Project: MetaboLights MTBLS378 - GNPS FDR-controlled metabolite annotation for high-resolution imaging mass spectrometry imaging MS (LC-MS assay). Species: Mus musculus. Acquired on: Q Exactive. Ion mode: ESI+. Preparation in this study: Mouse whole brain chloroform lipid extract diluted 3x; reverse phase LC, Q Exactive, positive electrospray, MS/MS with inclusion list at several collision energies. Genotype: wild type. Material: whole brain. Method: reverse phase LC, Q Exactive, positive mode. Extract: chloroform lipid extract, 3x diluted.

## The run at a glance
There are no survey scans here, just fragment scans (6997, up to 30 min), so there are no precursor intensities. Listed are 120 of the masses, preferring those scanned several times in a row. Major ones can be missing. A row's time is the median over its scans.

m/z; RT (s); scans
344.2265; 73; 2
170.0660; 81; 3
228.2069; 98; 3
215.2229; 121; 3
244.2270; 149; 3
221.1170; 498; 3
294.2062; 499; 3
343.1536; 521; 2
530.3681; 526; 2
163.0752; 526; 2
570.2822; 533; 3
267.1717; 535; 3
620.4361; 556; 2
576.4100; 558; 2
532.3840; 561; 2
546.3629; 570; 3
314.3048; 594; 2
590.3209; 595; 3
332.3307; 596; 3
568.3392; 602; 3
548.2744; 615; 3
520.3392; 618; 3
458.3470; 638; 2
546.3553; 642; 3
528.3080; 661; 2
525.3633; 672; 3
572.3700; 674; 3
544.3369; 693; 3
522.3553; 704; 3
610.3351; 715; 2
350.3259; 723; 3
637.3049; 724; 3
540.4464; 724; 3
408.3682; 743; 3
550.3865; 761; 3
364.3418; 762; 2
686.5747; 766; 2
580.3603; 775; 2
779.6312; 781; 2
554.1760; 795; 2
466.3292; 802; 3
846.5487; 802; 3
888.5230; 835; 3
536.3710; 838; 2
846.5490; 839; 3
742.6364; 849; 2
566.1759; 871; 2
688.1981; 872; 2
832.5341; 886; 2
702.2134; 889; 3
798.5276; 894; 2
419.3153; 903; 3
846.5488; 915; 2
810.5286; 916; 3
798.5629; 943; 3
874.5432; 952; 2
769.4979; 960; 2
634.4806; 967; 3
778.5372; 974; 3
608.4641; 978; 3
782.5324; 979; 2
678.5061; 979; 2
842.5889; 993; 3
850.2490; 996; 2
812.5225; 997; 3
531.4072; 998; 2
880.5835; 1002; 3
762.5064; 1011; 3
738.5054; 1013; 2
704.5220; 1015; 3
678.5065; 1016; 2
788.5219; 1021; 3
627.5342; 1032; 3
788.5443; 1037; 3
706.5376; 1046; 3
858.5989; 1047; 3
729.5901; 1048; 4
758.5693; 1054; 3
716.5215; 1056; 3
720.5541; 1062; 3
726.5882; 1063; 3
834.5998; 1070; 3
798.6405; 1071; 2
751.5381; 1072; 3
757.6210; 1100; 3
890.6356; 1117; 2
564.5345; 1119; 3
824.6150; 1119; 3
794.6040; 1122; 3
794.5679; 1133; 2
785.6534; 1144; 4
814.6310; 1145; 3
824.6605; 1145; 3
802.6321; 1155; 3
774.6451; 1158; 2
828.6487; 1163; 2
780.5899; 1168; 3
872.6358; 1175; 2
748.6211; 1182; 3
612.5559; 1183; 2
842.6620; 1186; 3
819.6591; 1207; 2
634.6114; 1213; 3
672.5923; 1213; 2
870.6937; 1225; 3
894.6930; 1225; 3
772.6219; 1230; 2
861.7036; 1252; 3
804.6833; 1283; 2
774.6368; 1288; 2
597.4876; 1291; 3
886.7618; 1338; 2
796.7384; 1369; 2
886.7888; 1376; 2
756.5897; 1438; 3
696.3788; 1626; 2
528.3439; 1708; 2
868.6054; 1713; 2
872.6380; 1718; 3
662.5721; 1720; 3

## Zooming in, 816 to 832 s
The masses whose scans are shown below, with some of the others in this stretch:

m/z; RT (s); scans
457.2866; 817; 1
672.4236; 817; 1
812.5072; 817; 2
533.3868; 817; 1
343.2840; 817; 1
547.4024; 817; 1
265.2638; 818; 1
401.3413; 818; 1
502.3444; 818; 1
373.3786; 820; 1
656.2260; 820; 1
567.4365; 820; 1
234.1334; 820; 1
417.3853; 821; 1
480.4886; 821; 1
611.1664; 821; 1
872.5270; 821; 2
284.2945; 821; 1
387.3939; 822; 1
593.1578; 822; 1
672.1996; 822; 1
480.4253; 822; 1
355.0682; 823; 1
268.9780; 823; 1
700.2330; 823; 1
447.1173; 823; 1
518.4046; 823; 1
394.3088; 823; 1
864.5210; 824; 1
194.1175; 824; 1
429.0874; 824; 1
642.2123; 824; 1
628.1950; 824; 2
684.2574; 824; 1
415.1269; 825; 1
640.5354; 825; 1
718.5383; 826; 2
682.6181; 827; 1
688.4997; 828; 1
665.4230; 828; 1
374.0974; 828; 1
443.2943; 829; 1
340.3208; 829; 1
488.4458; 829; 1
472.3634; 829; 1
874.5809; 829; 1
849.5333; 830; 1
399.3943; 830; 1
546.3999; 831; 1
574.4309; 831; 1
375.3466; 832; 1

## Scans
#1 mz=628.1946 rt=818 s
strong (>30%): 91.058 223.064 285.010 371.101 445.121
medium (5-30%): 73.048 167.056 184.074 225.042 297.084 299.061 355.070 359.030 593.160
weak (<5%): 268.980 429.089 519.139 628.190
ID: Reads as siloxane background ion. Confidence 0.95.

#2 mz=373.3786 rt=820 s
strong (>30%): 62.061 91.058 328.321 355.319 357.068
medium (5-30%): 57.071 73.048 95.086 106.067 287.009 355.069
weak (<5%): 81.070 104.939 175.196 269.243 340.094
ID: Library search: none. Formula: undetermined. Small ions: 95.086 C7H11+, 62.061 C2H8NO+, 57.071 C4H9+.

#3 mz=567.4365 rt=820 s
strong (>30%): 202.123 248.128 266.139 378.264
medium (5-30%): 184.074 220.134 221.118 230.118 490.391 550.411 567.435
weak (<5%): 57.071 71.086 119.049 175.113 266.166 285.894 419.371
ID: Tentative composition C32H59N2O6+. Confidence 0.66.
Annotated peaks:
m/z 567.435 C32H59N2O6+ precursor
m/z 550.411 C32H56NO6+ (NH3 lost)
m/z 490.391 C30H52NO4+ (C2H7NO2 lost)
m/z 266.139 C14H20NO4+
m/z 230.118 C14H16NO2+
m/z 221.118 C13H17O3+
m/z 220.134 C13H18NO2+
m/z 202.123 C13H16NO+

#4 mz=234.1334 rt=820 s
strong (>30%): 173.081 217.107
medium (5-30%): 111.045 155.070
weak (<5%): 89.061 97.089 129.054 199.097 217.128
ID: Ion formula C10H20NO5+; adduct and structure open. Confidence 1.00.
Annotated peaks:
m/z 217.107 C10H17O5+ (NH3 lost)
m/z 173.081 C8H13O4+ (C2H7NO lost)
m/z 155.070 C8H11O3+
m/z 111.045 C6H7O2+

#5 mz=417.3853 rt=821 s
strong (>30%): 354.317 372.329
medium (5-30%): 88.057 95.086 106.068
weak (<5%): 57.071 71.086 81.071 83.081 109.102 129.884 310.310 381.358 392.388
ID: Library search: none. Candidate ion formulas, none certain: C27H49N2O+ 0.47. Neutral losses: C2H7N to 372.329. Small ions: 95.086 C7H11+.

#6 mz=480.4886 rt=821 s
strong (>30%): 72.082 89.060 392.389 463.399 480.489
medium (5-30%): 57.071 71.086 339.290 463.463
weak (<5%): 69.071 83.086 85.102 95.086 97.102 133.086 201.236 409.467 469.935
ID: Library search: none. Formula: undetermined. Neutral losses: NH3 to 463.463. Small ions: 97.102 C7H13+, 89.060 C4H9O2+, 72.082 C4H10N+, 71.086 C5H11+, 57.071 C4H9+. Commonly read as 89.060 (polyethylene glycol unit), though other structures fit.

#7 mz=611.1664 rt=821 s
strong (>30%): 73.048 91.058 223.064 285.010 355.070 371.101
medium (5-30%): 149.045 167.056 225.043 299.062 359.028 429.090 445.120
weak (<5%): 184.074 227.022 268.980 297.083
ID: Reads as siloxane background ion. Confidence 0.95.

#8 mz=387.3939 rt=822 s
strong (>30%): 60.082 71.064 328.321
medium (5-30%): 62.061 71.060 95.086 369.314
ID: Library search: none. Formula: undetermined. Neutral losses: C3H9N to 328.321. Small ions: 95.086 C7H11+, 60.082 C3H10N+.

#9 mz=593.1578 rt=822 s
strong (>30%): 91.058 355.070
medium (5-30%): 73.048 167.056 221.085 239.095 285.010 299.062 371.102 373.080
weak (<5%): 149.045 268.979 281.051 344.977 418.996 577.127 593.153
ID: Reads as siloxane background ion. Confidence 0.95.

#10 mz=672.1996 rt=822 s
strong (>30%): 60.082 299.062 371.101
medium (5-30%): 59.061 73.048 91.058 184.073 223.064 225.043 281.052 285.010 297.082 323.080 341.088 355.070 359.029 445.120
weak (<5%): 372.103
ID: Reads as siloxane background ion. This scan alone may not settle the call. Confidence 0.93.

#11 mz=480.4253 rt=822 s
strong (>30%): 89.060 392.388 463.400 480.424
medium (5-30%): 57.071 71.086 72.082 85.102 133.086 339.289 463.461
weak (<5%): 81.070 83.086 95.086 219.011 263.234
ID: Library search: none. Formula: undetermined. Neutral losses: NH3 to 463.400. Small ions: 133.086 C6H13O3+, 89.060 C4H9O2+, 85.102 C6H13+, 72.082 C4H10N+, 71.086 C5H11+, 57.071 C4H9+. Commonly read as 133.086 (polyethylene glycol unit), 89.060 (polyethylene glycol unit), though other structures fit.

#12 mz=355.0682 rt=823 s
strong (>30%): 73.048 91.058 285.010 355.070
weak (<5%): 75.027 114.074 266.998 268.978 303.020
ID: Reads as siloxane background ion. Confidence 0.95.

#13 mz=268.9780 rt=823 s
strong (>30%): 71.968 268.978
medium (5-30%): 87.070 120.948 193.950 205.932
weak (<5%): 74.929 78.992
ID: Reads as inorganic or metal-containing ion. Confidence 0.65.

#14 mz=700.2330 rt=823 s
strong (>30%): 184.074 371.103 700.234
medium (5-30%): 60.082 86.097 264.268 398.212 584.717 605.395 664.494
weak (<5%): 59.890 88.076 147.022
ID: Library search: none. Candidate ion formulas, none certain: C29H44NNaO15P+ 0.25. Small ions: 88.076 C4H10NO+, 86.097 C5H12N+.

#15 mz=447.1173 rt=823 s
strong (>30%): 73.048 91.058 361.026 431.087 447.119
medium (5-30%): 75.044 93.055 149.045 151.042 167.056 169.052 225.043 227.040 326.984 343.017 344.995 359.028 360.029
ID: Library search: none. Candidate ion formulas, none certain: C16H23N4O9S+ 0.22. Small ions: 169.052 C9H5N4+, 93.055 C3H9O3+, 75.044 C3H7O2+.

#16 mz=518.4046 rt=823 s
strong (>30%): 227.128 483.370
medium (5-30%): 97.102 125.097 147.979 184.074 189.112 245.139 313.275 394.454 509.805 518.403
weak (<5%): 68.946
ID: Tentative composition C28H56NO7+.
Annotated peaks:
m/z 518.403 C28H56NO7+ precursor
m/z 483.370 C28H51O6+ (H2O + NH3 lost)
m/z 313.275 C19H37O3+
m/z 245.139 C12H21O5+
m/z 227.128 C12H19O4+
m/z 125.097 C8H13O+
m/z 97.102 C7H13+

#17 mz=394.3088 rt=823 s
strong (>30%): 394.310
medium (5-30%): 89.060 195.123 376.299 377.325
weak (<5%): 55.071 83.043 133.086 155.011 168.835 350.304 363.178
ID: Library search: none. Formula: undetermined. Neutral losses: H2O to 376.299. Small ions: 89.060 C4H9O2+. Commonly read as 89.060 (polyethylene glycol unit), though other structures fit.

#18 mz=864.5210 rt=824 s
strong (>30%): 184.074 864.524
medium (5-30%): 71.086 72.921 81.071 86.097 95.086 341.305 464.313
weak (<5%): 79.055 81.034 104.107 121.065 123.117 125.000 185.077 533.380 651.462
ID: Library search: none. Formula: undetermined. Small ions: 95.086 C7H11+, 86.097 C5H12N+, 81.071 C6H9+, 71.086 C5H11+.

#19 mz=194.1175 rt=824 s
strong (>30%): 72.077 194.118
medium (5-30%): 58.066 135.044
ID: C11H16NO2+; most likely C11H15NO2 as [M+H]+. No structure assigned.

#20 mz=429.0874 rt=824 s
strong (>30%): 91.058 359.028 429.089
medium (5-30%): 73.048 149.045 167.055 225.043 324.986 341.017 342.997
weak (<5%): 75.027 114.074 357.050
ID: Reads as siloxane background ion. Confidence 0.95.

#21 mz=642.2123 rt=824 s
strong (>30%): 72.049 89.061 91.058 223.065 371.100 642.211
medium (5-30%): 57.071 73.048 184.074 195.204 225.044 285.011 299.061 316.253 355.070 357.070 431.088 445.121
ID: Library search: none. Formula: undetermined. Small ions: 89.061 C4H9O2+. Commonly read as 89.061 (polyethylene glycol unit), though other structures fit.

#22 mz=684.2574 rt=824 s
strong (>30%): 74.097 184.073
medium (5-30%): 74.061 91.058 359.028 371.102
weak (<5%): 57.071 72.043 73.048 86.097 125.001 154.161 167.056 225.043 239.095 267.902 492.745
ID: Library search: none. Formula: undetermined. Small ions: 74.097 C4H12N+, 74.061 C3H8NO+.

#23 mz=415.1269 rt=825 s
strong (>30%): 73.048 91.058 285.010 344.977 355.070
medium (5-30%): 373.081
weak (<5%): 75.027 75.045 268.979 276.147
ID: Reads as siloxane background ion. Confidence 0.95.

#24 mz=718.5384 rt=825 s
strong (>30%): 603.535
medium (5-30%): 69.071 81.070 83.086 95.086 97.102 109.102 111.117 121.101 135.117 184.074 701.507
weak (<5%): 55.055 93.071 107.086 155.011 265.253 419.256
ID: Ion formula C39H77NO8P+; adduct and structure open.

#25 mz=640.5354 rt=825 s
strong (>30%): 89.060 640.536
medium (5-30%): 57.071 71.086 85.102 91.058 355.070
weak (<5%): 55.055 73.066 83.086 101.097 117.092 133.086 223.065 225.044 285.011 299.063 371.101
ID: Tentatively CCCCCCCCCCCCCCCCCCOCCOCCOCCOCCOCCOCCOCCOCCO or a related isomer (C34H70O9, [M+NH4]+). Confidence 0.58. Class: Organooxygen compounds.
Annotated peaks:
m/z 640.536 C34H74NO9+ precursor
m/z 117.092 C6H13O2+
m/z 101.097 C6H13O+
m/z 85.102 C6H13+
m/z 83.086 C6H11+
m/z 73.066 C4H9O+
m/z 71.086 C5H11+
m/z 57.071 C4H9+
m/z 55.055 C4H7+

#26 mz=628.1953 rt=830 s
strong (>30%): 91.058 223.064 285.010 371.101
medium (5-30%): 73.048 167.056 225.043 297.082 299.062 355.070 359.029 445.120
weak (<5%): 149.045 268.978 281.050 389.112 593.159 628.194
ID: Reads as siloxane background ion. Confidence 0.95.

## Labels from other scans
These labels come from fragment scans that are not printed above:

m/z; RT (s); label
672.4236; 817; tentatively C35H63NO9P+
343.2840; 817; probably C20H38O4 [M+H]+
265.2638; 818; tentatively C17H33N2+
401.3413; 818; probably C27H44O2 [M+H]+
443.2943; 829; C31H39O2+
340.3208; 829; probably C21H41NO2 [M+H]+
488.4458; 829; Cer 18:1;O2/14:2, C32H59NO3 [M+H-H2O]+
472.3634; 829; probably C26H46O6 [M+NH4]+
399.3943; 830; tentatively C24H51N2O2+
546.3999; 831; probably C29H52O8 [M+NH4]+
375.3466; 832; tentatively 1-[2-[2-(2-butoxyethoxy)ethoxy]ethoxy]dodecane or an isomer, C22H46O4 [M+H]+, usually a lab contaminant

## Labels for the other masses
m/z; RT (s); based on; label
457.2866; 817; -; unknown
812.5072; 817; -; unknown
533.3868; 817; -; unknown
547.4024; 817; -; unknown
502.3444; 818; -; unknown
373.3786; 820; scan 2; unknown
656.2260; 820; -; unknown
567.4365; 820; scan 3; tentatively C32H59N2O6+
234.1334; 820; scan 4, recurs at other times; C10H20NO5+ (perhaps background, or a peak's tail)
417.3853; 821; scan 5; unknown
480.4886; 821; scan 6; unknown
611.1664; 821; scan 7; probably a siloxane background ion
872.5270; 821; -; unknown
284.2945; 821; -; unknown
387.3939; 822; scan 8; unknown
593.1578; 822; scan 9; probably a siloxane background ion
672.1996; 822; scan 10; probably a siloxane background ion
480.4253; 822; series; likely an ethoxylated polymer, one of a series with steps of C2H4O
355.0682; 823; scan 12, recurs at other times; probably a siloxane background ion (perhaps background, or a peak's tail)
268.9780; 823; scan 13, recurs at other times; probably an inorganic or metal-containing ion (perhaps background, or a peak's tail)
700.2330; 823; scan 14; unknown
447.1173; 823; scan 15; unknown
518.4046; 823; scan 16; tentatively C28H56NO7+
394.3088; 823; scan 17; unknown
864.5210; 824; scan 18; unknown
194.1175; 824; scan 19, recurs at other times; probably C11H15NO2 [M+H]+ (perhaps background, or a peak's tail)
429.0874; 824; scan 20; probably a siloxane background ion
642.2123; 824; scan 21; unknown
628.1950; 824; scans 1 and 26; probably a siloxane background ion
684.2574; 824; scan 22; unknown
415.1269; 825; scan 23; probably a siloxane background ion
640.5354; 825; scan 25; tentatively CCCCCCCCCCCCCCCCCCOCCOCCOCCOCCOCCOCCOCCOCCO or an isomer, C34H70O9 [M+NH4]+, usually a lab contaminant
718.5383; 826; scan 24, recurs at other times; probably C39H77NO8P+ (perhaps background, or a peak's tail)
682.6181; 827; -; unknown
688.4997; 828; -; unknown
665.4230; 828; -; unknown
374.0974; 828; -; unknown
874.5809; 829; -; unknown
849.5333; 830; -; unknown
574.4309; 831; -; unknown